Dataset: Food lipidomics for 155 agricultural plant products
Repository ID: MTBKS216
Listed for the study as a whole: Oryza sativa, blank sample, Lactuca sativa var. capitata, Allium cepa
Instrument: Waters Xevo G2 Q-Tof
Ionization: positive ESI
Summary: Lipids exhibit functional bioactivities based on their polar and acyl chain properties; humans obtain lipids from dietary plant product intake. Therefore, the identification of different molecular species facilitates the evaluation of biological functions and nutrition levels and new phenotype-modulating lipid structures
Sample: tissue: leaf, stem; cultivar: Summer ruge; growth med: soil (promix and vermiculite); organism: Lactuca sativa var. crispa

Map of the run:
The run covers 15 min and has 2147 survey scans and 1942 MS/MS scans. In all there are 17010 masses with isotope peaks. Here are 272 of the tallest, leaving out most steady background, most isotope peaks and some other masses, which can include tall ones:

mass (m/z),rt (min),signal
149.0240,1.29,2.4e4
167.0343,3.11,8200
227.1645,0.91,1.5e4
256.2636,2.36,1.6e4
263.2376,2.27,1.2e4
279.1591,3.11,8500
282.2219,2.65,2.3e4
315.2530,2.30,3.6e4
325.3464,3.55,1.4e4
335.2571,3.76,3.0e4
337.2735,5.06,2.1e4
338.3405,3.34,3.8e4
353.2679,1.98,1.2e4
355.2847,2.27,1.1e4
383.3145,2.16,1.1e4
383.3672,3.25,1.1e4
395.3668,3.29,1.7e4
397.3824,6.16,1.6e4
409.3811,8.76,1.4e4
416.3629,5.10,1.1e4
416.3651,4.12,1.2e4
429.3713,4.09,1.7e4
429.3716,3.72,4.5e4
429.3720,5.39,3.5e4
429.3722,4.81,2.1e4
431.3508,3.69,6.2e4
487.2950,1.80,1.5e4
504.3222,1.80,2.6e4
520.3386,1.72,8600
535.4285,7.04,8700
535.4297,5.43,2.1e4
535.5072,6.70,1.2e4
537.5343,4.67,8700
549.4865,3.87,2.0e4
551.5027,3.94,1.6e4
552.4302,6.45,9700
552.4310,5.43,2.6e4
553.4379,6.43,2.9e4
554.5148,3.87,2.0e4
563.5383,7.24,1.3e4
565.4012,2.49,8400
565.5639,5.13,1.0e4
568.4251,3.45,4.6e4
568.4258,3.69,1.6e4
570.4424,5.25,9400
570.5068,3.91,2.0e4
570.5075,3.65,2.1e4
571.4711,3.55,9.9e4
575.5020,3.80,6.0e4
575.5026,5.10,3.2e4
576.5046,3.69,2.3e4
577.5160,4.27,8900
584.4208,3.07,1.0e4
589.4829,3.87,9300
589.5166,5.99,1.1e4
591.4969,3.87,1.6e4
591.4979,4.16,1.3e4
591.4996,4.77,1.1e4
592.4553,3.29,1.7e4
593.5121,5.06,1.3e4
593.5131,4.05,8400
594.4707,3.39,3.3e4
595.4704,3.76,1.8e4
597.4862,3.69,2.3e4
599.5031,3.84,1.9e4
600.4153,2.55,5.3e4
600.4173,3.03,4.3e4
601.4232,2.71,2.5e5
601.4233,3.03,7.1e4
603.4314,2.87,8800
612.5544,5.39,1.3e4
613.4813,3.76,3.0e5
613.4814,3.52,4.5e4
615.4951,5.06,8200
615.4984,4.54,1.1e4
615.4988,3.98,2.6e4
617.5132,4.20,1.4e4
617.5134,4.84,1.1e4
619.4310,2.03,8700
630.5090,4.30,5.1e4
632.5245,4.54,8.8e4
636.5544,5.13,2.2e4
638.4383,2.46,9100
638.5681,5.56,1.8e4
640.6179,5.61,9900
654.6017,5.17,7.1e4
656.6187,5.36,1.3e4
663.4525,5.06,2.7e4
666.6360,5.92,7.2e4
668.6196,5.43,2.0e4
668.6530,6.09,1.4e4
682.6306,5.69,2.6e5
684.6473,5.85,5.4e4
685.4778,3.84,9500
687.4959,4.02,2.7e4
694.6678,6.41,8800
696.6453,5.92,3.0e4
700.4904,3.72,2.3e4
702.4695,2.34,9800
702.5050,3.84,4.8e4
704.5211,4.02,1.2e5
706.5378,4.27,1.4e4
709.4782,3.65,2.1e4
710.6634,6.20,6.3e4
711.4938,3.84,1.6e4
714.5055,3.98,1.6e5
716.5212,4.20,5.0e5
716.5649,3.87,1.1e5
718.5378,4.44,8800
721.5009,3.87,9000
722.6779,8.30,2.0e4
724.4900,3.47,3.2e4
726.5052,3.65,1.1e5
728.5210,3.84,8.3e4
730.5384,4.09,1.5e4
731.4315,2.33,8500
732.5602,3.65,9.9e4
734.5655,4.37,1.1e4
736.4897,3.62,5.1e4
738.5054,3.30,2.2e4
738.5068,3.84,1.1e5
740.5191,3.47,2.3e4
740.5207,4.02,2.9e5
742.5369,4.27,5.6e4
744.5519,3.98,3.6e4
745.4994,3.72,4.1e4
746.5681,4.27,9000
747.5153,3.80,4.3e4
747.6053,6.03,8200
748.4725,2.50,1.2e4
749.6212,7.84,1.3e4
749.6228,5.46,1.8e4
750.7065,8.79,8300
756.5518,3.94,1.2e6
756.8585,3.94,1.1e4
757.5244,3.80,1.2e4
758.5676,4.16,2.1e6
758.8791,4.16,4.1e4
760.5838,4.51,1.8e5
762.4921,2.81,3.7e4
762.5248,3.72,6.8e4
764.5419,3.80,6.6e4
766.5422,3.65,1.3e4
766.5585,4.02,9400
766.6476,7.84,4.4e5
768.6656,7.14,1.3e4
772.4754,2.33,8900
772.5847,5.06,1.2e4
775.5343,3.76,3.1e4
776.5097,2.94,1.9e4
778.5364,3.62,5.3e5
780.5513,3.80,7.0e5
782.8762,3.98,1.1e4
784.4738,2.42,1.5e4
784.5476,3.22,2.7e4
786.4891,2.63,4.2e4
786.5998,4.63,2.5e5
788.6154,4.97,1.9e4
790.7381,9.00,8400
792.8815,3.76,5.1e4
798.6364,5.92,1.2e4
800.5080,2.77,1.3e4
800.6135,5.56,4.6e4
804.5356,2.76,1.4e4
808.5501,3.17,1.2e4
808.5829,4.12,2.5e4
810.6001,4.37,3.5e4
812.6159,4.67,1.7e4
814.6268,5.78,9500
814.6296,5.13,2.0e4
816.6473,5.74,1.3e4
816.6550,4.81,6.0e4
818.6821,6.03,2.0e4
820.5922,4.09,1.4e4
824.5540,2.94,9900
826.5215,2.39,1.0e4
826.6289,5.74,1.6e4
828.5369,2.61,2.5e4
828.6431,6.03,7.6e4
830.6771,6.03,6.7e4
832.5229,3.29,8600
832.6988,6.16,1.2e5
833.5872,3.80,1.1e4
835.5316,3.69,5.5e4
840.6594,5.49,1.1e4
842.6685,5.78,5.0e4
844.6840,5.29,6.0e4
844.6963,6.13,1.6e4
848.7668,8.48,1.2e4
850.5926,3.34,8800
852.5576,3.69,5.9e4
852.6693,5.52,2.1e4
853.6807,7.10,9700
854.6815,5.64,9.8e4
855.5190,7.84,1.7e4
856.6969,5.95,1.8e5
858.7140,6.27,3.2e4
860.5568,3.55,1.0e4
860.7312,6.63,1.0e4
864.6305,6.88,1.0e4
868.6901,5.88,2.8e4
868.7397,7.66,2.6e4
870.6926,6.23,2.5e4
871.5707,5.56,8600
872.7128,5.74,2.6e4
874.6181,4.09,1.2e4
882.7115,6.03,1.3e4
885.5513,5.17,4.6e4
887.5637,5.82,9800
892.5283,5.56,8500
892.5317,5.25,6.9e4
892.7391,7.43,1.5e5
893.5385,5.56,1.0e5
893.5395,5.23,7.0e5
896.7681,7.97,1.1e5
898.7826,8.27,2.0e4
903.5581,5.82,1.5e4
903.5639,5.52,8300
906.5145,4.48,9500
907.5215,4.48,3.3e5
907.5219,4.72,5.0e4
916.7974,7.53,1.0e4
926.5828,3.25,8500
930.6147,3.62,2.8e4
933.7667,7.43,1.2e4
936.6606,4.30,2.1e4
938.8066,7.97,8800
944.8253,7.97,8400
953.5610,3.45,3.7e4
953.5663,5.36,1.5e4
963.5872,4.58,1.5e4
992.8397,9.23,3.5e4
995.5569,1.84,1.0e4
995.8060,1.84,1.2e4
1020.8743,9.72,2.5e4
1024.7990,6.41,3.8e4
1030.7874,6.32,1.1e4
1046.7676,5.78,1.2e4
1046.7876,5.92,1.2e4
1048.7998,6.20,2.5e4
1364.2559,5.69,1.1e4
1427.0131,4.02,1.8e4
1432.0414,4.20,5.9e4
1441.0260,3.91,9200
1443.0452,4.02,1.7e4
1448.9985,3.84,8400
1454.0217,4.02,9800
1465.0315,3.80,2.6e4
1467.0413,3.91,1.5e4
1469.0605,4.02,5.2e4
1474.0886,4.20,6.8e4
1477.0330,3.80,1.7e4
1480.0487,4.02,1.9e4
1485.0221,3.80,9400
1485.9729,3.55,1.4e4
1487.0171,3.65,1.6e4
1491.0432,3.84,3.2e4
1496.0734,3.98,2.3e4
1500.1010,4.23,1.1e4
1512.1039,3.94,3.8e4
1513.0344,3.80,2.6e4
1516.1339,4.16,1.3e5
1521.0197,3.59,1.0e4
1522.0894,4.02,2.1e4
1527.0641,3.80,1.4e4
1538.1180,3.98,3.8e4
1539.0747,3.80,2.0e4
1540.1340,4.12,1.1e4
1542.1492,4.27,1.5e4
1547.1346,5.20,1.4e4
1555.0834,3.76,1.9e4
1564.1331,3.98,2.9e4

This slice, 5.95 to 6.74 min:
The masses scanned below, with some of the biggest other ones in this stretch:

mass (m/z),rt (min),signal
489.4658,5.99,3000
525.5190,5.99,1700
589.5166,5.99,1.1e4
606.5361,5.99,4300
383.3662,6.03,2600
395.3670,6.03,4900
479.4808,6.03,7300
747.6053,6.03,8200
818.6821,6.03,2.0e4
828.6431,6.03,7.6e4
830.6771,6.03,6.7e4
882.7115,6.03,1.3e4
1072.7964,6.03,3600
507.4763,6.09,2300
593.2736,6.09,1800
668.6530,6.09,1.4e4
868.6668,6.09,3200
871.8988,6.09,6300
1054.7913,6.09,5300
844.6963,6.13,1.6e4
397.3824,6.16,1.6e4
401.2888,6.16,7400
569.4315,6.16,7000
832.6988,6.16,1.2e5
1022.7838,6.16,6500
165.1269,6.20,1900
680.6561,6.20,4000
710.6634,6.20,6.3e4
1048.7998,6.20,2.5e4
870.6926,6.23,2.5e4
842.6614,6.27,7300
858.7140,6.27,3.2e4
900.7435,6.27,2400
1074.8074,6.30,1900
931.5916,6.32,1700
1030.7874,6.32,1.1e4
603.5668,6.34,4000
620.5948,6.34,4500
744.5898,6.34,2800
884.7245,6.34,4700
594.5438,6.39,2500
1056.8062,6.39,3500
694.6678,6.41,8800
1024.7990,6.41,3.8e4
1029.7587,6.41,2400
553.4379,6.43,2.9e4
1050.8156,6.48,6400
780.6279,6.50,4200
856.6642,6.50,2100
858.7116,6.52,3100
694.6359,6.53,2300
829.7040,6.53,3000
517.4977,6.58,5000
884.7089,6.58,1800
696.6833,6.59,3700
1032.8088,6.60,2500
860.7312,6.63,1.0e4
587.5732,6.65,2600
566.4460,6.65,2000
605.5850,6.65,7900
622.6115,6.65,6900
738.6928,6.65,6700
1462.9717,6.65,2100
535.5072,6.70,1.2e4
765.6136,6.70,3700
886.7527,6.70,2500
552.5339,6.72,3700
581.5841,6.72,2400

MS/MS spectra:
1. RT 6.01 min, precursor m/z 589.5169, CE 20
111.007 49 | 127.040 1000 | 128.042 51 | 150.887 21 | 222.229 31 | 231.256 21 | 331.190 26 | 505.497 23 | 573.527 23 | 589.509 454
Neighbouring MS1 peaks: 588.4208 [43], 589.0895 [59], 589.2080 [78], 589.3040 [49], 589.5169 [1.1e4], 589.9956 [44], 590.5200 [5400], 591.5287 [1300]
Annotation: Best ion formula, uncertain: C38H69O4+.
Peak formulas, by exact mass:
  111.007 = C5H3O3+
  127.040 = C6H7O3+

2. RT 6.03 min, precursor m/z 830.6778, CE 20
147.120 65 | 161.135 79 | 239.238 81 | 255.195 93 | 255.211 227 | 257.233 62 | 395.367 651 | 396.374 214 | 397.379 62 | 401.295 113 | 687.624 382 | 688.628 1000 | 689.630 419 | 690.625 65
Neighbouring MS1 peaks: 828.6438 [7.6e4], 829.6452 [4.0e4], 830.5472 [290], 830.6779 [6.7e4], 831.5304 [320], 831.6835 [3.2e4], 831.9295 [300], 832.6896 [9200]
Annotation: Ion formula C51H92NO7+; adduct and structure open. Likely class: Steroids and steroid derivatives. This scan alone may not settle the call.
Peak formulas, by exact mass:
  239.238 = C16H31O+
  255.195 = C15H27O3+
  255.211 = C19H27+
  395.367 = C29H47+
  687.624 = C45H83O4+
  688.628 = C44H82NO4+
  690.625 = C40H84NO7+

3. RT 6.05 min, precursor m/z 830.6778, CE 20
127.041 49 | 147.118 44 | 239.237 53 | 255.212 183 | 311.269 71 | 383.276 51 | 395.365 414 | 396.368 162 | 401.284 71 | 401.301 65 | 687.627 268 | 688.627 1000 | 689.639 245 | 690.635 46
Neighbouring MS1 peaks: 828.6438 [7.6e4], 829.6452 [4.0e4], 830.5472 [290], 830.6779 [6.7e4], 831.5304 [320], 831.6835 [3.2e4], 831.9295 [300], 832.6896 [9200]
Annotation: Ion formula C51H92NO7+; adduct and structure open. Likely class: Steroids and steroid derivatives. This scan alone may not settle the call.
Peak formulas, by exact mass:
  147.118 = C11H15+
  239.237 = C16H31O+
  255.212 = C19H27+
  395.365 = C29H47+
  401.284 = C29H37O+
  401.301 = C26H41O3+
  687.627 = C45H83O4+
  688.627 = C44H82NO4+
  689.639 = C45H85O4+
  690.635 = C44H84NO4+

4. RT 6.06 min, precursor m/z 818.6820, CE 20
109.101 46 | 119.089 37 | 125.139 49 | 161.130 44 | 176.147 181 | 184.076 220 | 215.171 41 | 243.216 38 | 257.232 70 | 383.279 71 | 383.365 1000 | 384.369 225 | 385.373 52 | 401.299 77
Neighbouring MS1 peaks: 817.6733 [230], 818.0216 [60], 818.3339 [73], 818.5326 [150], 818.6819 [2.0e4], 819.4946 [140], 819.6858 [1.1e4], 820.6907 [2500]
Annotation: Best ion formula, uncertain: C50H92NO7+. Likely class: Steroids and steroid derivatives.
Peak formulas, by exact mass:
  109.101 = C8H13+
  184.076 = C12H10NO+
  383.279 = C22H39O5+
  383.365 = C28H47+

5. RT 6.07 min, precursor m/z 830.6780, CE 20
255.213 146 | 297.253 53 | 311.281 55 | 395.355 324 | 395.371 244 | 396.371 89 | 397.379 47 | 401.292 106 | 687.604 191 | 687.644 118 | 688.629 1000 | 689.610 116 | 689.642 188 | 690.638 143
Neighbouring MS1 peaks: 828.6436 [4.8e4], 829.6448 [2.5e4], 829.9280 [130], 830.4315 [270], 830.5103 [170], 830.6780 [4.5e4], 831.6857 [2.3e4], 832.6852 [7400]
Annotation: Ion formula C51H92NO7+; adduct and structure open. Likely class: Steroids and steroid derivatives. This scan alone may not settle the call.
Peak formulas, by exact mass:
  255.213 = C19H27+
  395.371 = C29H47+
  687.604 = C48H79O2+
  688.629 = C44H82NO4+
  689.610 = C44H81O5+
  689.642 = C45H85O4+
  690.638 = C44H84NO4+

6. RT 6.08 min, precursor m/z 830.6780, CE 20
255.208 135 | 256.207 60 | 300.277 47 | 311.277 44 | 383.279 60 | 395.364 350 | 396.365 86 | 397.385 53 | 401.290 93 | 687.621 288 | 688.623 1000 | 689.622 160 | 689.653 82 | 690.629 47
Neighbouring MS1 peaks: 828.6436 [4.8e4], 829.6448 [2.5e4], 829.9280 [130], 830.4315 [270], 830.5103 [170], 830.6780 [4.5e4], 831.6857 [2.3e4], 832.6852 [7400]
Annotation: Ion formula C51H92NO7+; adduct and structure open. This scan alone may not settle the call.
Peak formulas, by exact mass:
  255.208 = C19H27+
  256.207 = C18H26N+
  311.277 = C23H35+
  383.279 = C22H39O5+
  395.364 = C29H47+
  397.385 = C29H49+
  401.290 = C22H41O6+
  687.621 = C41H83O7+
  688.623 = C44H82NO4+
  689.653 = C49H85O+
  690.629 = C40H84NO7+

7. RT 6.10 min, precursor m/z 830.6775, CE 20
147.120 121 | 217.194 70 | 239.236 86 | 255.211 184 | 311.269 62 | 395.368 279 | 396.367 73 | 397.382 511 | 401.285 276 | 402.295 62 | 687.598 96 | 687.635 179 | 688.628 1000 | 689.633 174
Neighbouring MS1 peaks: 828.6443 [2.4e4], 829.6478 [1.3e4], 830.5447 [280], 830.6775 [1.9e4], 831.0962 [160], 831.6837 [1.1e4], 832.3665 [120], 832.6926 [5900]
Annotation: Ion formula C51H92NO7+; adduct and structure open. Likely class: Steroids and steroid derivatives. This scan alone may not settle the call.
Peak formulas, by exact mass:
  217.194 = C16H25+
  239.236 = C16H31O+
  255.211 = C19H27+
  395.368 = C29H47+
  397.382 = C29H49+
  401.285 = C29H37O+
  687.598 = C44H79O5+
  687.635 = C45H83O4+
  688.628 = C44H82NO4+

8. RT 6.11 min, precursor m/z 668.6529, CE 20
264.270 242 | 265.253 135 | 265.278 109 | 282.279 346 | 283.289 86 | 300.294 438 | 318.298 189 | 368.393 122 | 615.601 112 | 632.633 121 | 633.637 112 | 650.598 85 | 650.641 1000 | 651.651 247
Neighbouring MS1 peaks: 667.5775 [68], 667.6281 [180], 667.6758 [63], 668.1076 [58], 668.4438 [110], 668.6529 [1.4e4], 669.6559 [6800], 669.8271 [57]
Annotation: Ion C42H86NO4+, likely [M+H]+ of C42H85NO4; structure open. Likely class: Sphingolipids.
Peak formulas, by exact mass:
  264.270 = C18H34N+
  265.253 = C18H33O+
  282.279 = C18H36NO+
  318.298 = C18H40NO3+
  368.393 = C24H50NO+
  615.601 = C42H79O2+ (loss of 2 H2O + NH3)
  632.633 = C42H82NO2+ (loss of 2 H2O)
  650.641 = C42H84NO3+ (loss of H2O)

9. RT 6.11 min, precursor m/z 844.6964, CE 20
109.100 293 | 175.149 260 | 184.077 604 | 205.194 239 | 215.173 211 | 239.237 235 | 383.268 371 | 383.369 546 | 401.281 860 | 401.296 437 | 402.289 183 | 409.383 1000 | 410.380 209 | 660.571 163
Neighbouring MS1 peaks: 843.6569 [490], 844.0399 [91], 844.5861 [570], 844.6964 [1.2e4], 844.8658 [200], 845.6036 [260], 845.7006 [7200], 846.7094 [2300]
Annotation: Best ion formula, uncertain: C52H94NO7+. This scan alone may not settle the call.
Peak formulas, by exact mass:
  109.100 = C8H13+
  175.149 = C13H19+
  184.077 = C12H10NO+
  205.194 = C15H25+
  239.237 = C16H31O+
  383.369 = C28H47+
  401.281 = C29H37O+
  402.289 = C21H40NO6+
  409.383 = C30H49+
  410.380 = C29H48N+

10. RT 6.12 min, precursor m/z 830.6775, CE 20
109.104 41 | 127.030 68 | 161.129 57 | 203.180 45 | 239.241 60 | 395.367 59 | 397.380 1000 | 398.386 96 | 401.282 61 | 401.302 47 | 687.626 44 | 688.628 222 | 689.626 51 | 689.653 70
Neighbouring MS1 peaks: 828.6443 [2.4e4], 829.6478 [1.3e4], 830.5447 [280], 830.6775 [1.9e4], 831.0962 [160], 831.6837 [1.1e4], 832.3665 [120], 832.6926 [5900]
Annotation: Ion formula C51H92NO7+; adduct and structure open. Likely class: Steroids and steroid derivatives. This scan alone may not settle the call.
Peak formulas, by exact mass:
  203.180 = C15H23+
  395.367 = C29H47+
  397.380 = C29H49+
  401.282 = C29H37O+
  401.302 = C26H41O3+
  687.626 = C45H83O4+
  688.628 = C44H82NO4+
  689.653 = C49H85O+

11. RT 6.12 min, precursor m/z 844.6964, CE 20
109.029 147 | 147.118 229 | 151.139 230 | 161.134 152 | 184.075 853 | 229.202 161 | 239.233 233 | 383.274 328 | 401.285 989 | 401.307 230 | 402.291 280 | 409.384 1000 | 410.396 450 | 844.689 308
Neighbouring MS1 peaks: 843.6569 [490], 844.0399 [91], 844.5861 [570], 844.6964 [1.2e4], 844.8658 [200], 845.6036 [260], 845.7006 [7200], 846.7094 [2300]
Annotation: No confident formula. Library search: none.

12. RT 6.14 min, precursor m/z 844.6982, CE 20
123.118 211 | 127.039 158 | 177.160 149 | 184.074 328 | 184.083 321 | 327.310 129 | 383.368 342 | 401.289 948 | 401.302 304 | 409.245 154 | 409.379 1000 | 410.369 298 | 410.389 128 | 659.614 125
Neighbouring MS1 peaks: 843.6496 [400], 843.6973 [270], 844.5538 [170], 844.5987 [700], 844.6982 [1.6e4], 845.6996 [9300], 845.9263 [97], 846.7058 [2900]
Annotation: Fragments with one fitting formula: 123.118 C9H15+. No confident formula. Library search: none.

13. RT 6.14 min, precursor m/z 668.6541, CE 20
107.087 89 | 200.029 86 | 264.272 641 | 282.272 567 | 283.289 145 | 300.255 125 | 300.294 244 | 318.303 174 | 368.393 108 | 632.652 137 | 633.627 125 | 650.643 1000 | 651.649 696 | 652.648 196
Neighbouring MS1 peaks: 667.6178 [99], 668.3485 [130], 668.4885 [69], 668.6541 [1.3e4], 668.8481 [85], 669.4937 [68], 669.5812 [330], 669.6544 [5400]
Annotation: A weak lead: Cer 42:0;O3, C42H85NO4, [M+H]+. This scan alone may not settle the call.
Peak formulas, by exact mass:
  300.255 = C17H34NO3+
  318.303 = C18H40NO3+
  650.643 = C42H84NO3+ (loss of H2O)

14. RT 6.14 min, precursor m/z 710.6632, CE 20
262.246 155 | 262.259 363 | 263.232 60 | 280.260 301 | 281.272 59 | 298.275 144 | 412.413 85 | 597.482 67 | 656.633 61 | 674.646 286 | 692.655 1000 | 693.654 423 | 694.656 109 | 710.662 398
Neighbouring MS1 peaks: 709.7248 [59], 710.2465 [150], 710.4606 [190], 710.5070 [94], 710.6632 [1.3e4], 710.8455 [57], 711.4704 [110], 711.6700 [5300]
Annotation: Ion C44H88NO5+, likely [M+H]+ of C44H87NO5; structure open. Likely class: Sphingolipids.
Peak formulas, by exact mass:
  280.260 = C18H34NO+
  298.275 = C18H36NO2+
  412.413 = C26H54NO2+
  656.633 = C44H82NO2+ (loss of 3 H2O)
  674.646 = C44H84NO3+ (loss of 2 H2O)
  692.655 = C44H86NO4+ (loss of H2O)
  710.662 = C44H88NO5+ (precursor)

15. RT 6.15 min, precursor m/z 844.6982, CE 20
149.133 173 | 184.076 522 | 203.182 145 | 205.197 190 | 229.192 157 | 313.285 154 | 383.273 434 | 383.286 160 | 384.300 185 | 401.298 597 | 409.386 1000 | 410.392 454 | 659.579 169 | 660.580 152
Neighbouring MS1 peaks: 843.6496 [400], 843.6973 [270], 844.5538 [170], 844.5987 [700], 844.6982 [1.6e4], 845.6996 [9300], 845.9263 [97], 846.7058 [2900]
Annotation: Fragments with one fitting formula: 149.133 C11H17+. No confident formula. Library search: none.

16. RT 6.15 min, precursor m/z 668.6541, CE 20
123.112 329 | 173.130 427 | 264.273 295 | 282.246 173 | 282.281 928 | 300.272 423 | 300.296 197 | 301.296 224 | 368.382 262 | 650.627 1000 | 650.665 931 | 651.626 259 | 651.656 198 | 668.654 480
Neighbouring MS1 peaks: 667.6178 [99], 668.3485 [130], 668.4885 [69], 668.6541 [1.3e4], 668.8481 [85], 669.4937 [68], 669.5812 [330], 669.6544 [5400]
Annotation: A weak lead: Cer 42:0;O3, C42H85NO4, [M+H]+.
Peak formulas, by exact mass:
  282.246 = C17H32NO2+
  282.281 = C18H36NO+
  300.272 = C21H34N+
  651.626 = C42H83O4+ (loss of NH3)
  668.654 = C42H86NO4+ (precursor)

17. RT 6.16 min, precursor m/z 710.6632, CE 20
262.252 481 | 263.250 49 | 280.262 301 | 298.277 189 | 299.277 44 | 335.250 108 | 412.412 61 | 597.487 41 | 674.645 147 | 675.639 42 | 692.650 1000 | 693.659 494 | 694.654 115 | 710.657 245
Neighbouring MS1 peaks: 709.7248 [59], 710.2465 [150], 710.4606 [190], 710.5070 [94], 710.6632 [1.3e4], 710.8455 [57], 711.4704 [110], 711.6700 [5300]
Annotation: Ion C44H88NO5+, likely [M+H]+ of C44H87NO5; structure open. Likely class: Sphingolipids.
Peak formulas, by exact mass:
  262.252 = C18H32N+
  280.262 = C18H34NO+
  298.277 = C18H36NO2+
  412.412 = C26H54NO2+
  674.645 = C44H84NO3+ (loss of 2 H2O)
  692.650 = C44H86NO4+ (loss of H2O)

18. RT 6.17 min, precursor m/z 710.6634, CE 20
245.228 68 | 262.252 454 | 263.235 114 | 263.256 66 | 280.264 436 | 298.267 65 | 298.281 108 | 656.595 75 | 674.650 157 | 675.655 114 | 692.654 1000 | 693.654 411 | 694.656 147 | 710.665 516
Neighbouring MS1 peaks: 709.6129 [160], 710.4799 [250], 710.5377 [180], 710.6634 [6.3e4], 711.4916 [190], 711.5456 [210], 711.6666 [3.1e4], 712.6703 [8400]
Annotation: Ion C44H88NO5+, likely [M+H]+ of C44H87NO5; structure open. Likely class: Sphingolipids.
Peak formulas, by exact mass:
  245.228 = C18H29+
  262.252 = C18H32N+
  263.235 = C18H31O+
  280.264 = C18H34NO+
  674.650 = C44H84NO3+ (loss of 2 H2O)
  692.654 = C44H86NO4+ (loss of H2O)
  710.665 = C44H88NO5+ (precursor)

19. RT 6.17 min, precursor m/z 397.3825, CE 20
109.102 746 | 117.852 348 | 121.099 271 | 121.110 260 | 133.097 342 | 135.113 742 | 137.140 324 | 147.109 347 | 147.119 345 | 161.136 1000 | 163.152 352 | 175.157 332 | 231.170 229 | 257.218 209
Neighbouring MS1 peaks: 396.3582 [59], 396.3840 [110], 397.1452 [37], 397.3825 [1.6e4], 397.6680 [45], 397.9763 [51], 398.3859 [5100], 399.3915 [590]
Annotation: Ion formula C29H49+; adduct and structure open. Possibly formed in the source. Much of the strong signal is not assigned to this ion.

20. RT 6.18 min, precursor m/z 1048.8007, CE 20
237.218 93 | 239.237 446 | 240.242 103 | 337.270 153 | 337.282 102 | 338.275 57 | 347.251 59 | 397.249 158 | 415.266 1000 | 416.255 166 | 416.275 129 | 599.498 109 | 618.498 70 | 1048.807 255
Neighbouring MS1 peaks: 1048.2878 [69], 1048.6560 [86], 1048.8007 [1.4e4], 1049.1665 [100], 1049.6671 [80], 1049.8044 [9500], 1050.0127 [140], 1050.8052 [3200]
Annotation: [M+NH4]+ of C61H106O12; a weak lead is CCCCCC=CCC=CCCCCCCCC(=O)OCC(COC1OC(C(=O)O)C(O)C(O)C1OC(=O)CCCCCCCCCCCCCCC)OC(=O)CCCCCCCC=CCC=CCCCCC or something close to it.
Peak formulas, by exact mass:
  239.237 = C16H31O+
  337.270 = C21H37O3+
  397.249 = C29H33O+
  599.498 = C39H67O4+
  618.498 = C34H68NO8+
  1048.807 = C61H110NO12+ (precursor)

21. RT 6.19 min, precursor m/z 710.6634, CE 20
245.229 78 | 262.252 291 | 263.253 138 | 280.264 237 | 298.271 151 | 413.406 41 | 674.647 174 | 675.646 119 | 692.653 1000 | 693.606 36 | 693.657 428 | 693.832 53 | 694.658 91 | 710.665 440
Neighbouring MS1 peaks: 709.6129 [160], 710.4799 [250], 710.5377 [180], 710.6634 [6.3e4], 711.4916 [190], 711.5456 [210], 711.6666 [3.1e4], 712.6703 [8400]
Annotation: Ion C44H88NO5+, likely [M+H]+ of C44H87NO5; structure open.
Peak formulas, by exact mass:
  245.229 = C18H29+
  262.252 = C18H32N+
  280.264 = C18H34NO+
  298.271 = C18H36NO2+
  674.647 = C44H84NO3+ (loss of 2 H2O)
  692.653 = C44H86NO4+ (loss of H2O)
  710.665 = C44H88NO5+ (precursor)

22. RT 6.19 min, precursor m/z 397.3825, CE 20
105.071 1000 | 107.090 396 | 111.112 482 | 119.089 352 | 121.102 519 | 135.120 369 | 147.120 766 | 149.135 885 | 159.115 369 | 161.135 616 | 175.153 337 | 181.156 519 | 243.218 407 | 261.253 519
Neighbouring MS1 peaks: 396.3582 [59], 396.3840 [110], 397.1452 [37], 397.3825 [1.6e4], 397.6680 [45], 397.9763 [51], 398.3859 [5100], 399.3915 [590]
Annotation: Ion formula C29H49+; adduct and structure open. Possibly formed in the source. Much of the strong signal is not assigned to this ion.

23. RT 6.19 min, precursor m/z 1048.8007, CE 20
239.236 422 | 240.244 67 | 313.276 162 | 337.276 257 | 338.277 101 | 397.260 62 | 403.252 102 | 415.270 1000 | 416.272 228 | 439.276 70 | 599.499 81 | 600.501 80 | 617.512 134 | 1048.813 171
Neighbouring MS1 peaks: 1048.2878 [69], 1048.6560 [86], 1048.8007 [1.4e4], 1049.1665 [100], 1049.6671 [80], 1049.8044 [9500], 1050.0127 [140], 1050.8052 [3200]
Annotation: Ion C61H110NO12+, likely [M+NH4]+ of C61H106O12; structure open. This scan alone may not settle the call.
Candidates for C61H106O12 [M+NH4]+, with the chance of each:
  CCCCCC=CCC=CCCCCCCCC(=O)OCC(COC1OC(C(=O)O)C(O)C(O)C1OC(=O)CCCCCCCC=CCC=CCCCCC)OC(=O)CCCCCCCCCCCCCCC (12%)
  CCCCCC=CCC=CCCCCCCCC(=O)OCC(COC1OC(C(=O)O)C(O)C(O)C1OC(=O)CCCCCCCCCCCCCCC)OC(=O)CCCCCCCC=CCC=CCCCCC (5%)
  something else (83%)
Peak formulas, by exact mass:
  239.236 = C16H31O+
  337.276 = C21H37O3+
  397.260 = C22H37O6+
  415.270 = C22H39O7+
  599.499 = C39H67O4+
  600.501 = C38H66NO4+
  617.512 = C39H69O5+
  1048.813 = C61H110NO12+ (precursor)

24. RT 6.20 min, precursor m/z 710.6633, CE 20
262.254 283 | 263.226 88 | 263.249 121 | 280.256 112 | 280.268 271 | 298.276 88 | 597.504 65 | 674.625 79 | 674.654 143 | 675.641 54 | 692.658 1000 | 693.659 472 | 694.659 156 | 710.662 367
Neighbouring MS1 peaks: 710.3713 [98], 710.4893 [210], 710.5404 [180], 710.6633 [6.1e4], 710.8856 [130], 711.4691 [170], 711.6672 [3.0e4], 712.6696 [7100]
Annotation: Ion C44H88NO5+, likely [M+H]+ of C44H87NO5; structure open. Likely class: Sphingolipids.
Peak formulas, by exact mass:
  262.254 = C18H32N+
  298.276 = C18H36NO2+
  692.658 = C44H86NO4+ (loss of H2O)
  710.662 = C44H88NO5+ (precursor)

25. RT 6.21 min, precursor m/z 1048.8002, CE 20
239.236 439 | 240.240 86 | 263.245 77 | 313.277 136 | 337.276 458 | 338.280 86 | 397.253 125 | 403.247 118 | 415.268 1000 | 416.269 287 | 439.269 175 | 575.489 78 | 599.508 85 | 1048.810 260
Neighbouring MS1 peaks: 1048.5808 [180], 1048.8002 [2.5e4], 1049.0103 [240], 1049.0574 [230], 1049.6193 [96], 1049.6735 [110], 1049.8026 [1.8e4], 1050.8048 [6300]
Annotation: Best ion formula, uncertain: C61H110NO12+.
Peak formulas, by exact mass:
  239.236 = C16H31O+
  397.253 = C29H33O+
  403.247 = C24H35O5+
  439.269 = C24H39O7+
  599.508 = C39H67O4+
  1048.810 = C61H110NO12+ (precursor)

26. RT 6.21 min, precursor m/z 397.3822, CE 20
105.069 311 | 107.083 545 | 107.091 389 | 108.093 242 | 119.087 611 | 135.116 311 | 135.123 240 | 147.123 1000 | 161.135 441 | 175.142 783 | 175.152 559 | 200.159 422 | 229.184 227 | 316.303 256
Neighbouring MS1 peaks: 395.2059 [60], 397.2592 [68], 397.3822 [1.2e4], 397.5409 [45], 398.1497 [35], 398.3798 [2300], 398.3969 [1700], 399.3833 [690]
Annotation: Best ion formula, uncertain: C29H49+. This scan alone may not settle the call. Much of the strong signal is not assigned to this ion.

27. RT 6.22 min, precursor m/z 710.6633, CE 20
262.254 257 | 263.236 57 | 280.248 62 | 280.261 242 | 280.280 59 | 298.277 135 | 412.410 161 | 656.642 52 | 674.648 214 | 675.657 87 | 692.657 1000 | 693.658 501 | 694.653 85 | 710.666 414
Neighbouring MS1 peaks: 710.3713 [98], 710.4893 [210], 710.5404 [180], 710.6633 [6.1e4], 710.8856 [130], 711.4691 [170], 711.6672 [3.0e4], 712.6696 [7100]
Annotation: Ion C44H88NO5+, likely [M+H]+ of C44H87NO5; structure open. Likely class: Sphingolipids.
Peak formulas, by exact mass:
  262.254 = C18H32N+
  263.236 = C18H31O+
  280.261 = C18H34NO+
  298.277 = C18H36NO2+
  674.648 = C44H84NO3+ (loss of 2 H2O)
  692.657 = C44H86NO4+ (loss of H2O)
  710.666 = C44H88NO5+ (precursor)

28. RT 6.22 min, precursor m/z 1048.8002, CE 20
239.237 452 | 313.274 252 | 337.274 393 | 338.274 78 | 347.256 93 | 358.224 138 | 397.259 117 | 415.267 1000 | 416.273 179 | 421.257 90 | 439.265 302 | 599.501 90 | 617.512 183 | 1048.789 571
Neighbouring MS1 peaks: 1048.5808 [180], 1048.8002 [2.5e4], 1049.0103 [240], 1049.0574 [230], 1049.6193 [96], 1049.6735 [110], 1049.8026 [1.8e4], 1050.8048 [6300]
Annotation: Ion C61H110NO12+, likely [M+NH4]+ of C61H106O12; structure open. Likely class: Organooxygen compounds.
Candidates for C61H106O12 [M+NH4]+, with the chance of each:
  CCCCCC=CCC=CCCCCCCCC(=O)OCC(COC1OC(C(=O)O)C(O)C(O)C1OC(=O)CCCCCCCC=CCC=CCCCCC)OC(=O)CCCCCCCCCCCCCCC (14%)
  CCCCCC=CCC=CCCCCCCCC(=O)OCC(COC1OC(C(=O)O)C(O)C(O)C1OC(=O)CCCCCCCCCCCCCCC)OC(=O)CCCCCCCC=CCC=CCCCCC (6%)
  something else (80%)
Peak formulas, by exact mass:
  239.237 = C16H31O+
  313.274 = C19H37O3+
  337.274 = C21H37O3+
  347.256 = C22H35O3+
  358.224 = C18H32NO6+
  397.259 = C22H37O6+
  599.501 = C39H67O4+
  617.512 = C39H69O5+

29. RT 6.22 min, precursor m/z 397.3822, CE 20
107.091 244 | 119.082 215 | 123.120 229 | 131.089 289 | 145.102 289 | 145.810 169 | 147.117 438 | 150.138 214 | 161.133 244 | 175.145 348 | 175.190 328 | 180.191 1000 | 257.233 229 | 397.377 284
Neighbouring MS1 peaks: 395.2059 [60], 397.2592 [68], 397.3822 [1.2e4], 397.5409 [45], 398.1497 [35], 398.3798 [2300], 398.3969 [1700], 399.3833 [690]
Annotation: Best ion formula, uncertain: C29H49+. Possibly formed in the source. Much of the strong signal is not assigned to this ion.

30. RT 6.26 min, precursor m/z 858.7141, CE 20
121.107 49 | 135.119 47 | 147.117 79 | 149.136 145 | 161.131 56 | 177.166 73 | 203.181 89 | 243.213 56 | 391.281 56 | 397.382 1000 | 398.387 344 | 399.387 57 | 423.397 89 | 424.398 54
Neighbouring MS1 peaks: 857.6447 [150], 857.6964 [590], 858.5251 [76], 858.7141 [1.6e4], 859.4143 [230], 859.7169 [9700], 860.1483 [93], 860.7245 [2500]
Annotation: Ion C53H96NO7+, likely [M+NH4]+ of C53H92O7; structure open.
Candidates for C53H92O7 [M+NH4]+, with the chance of each:
  Sitoindoside II, CCCCCCCCC=CCCCCCCCC(=O)OCC1OC(OC2CCC3(C)C(=CCC4C3CCC3(C)C(C(C)CCC(CC)C(C)C)CCC43)C2)C(O)C(O)C1O (22%)
  C=C(C)C(CC)CCC(C)C1CCC2C3CC=C4CC(OC5OC(COC(=O)CCCCCCCCCCCCCCCCC)C(O)C(O)C5O)CCC4(C)C3CCC12C (4%)
  CCCCCCCCCC=CCCCCCCCC(=O)OCC1OC(OC2CCC3(C)C(=CCC4C3CCC3(C)C(C(C)CCC(C)C(C)C)CCC43)C2)C(O)C(O)C1O (4%)
  something else (70%)
Peak formulas, by exact mass:
  147.117 = C11H15+
  161.131 = C12H17+
  177.166 = C13H21+
  203.181 = C15H23+
  243.213 = C18H27+
  391.281 = C24H39O4+
  397.382 = C29H49+
  423.397 = C31H51+
  424.398 = C30H50N+

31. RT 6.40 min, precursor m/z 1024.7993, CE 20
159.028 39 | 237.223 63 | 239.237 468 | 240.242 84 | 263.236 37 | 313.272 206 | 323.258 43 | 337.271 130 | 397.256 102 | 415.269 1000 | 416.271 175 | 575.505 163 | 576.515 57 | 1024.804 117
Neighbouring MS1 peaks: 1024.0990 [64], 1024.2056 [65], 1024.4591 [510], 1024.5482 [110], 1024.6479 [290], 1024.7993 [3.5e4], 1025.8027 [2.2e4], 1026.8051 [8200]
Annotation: [M+NH4]+ of C59H106O12; a weak lead is CCCCCC=CCC=CCCCCCCCC(=O)OCC(COC1OC(C(=O)O)C(O)C(O)C1OC(=O)CCCCCCCCCCCCCCC)OC(=O)CCCCCCCCCCCCCCC or something close to it. Likely class: Organooxygen compounds.
Peak formulas, by exact mass:
  237.223 = C16H29O+
  239.237 = C16H31O+
  313.272 = C19H37O3+
  323.258 = C20H35O3+
  337.271 = C21H37O3+
  415.269 = C22H39O7+
  575.505 = C37H67O4+
  576.515 = C33H70NO6+
  1024.804 = C59H110NO12+ (precursor)

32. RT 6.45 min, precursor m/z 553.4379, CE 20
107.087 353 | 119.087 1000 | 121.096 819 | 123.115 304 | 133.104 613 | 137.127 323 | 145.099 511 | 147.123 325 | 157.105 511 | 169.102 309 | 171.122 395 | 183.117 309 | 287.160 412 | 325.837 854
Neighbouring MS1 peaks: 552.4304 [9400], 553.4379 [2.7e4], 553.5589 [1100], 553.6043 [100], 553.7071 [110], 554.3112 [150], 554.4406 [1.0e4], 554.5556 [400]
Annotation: Best ion formula, uncertain: C40H57O+. This scan alone may not settle the call. Much of the strong signal is not assigned to this ion.

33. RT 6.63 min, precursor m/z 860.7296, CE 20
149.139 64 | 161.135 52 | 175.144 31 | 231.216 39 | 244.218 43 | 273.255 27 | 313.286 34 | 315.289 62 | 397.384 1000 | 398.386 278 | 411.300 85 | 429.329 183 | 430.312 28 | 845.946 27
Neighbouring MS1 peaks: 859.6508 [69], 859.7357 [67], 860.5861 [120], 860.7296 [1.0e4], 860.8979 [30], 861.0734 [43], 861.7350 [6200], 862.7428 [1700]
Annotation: [M+NH4]+ of C53H94O7; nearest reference CCCCCCCCCCCCCCCCCC(=O)OCC1OC(OC2CCC3(C)C(=CCC4C3CCC3(C)C(C(C)CCC(CC)C(C)C)CCC43)C2)C(O)C(O)C1O, or a close isomer. The spectrum does not place double bonds or branches.
Peak formulas, by exact mass:
  397.384 = C29H49+
  411.300 = C31H39+

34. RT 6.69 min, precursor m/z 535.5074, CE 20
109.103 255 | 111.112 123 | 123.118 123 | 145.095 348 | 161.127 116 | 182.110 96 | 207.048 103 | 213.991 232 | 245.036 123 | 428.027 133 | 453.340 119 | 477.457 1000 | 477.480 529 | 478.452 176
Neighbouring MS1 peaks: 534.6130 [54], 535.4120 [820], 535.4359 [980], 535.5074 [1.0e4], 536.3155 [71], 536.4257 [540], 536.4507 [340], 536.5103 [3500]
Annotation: Fragments with one fitting formula: 123.118 C9H15+, 109.103 C8H13+. No confident formula. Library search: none.

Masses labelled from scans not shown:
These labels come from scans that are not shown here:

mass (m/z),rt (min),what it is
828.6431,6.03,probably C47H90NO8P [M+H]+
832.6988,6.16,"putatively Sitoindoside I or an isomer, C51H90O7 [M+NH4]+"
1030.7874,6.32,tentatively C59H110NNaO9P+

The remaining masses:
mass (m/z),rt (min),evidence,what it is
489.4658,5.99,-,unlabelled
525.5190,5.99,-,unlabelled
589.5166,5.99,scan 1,tentatively C38H69O4+
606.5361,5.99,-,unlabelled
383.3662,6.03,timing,probably an in-source fragment of the molecule that gives 818.6821 (tentatively C50H92NO7+)
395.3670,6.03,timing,probably an in-source fragment of the molecule that gives 830.6771 (C51H92NO7+)
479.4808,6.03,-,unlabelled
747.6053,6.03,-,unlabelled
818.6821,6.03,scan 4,tentatively C50H92NO7+
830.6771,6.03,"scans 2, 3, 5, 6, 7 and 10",probably C51H92NO7+
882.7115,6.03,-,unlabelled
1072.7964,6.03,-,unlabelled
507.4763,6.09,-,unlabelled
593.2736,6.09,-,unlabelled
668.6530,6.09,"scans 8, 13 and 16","tentatively Cer 42:0;O3, C42H85NO4 [M+H]+"
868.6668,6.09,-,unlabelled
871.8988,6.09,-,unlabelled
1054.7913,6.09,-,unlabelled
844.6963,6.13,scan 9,tentatively C52H94NO7+
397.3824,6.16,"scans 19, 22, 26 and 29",probably C29H49+ (the spectrum may be mixed)
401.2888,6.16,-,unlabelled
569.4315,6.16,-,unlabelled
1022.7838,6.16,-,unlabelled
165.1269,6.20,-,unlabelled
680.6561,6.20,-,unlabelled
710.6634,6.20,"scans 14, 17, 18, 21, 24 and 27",probably C44H87NO5 [M+H]+
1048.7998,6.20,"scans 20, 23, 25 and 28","tentatively CCCCCC=CCC=CCCCCCCCC(=O)OCC(COC1OC(C(=O)O)C(O)C(O)C1OC(=O)CCCCCCCCCCCCCCC)OC(=O)CCCCCCCC=CCC=CCCCCC or an isomer, C61H106O12 [M+NH4]+"
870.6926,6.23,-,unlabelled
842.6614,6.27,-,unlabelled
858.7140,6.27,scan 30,probably C53H92O7 [M+NH4]+
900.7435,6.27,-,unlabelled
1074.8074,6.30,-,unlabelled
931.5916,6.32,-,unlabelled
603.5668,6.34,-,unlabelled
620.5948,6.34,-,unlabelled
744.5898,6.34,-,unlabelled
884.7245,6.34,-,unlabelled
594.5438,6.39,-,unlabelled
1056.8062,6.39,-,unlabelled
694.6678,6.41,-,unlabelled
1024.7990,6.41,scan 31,"tentatively CCCCCC=CCC=CCCCCCCCC(=O)OCC(COC1OC(C(=O)O)C(O)C(O)C1OC(=O)CCCCCCCCCCCCCCC)OC(=O)CCCCCCCCCCCCCCC or an isomer, C59H106O12 [M+NH4]+"
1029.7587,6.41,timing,probably [M+Na]+ of the molecule that gives 1024.7990 (C59H106O12)
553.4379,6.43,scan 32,tentatively C40H57O+ (the spectrum may be mixed)
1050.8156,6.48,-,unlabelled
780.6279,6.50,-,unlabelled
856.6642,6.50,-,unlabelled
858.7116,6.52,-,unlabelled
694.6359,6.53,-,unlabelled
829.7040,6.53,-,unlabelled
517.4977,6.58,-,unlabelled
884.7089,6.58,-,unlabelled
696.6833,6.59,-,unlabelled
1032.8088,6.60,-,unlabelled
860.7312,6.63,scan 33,"tentatively CCCCCCCCCCCCCCCCCC(=O)OCC1OC(OC2CCC3(C)C(=CCC4C3CCC3(C)C(C(C)CCC(CC)C(C)C)CCC43)C2)C(O)C(O)C1O or an isomer, C53H94O7 [M+NH4]+"
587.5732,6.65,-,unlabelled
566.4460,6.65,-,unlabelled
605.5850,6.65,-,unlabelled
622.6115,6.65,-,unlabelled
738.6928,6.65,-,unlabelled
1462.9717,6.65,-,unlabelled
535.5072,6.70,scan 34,unlabelled
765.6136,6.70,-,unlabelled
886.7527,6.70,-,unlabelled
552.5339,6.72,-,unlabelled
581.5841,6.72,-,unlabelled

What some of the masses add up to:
- At 6.41 min, 2 masses probably come from one molecule, tentatively CCCCCC=CCC=CCCCCCCCC(=O)OCC(COC1OC(C(=O)O)C(O)C(O)C1OC(=O)CCCCCCCCCCCCCCC)OC(=O)CCCCCCCCCCCCCCC or an isomer (C59H106O12): 1024.7990 [M+NH4]+ and 1029.7587 [M+Na]+.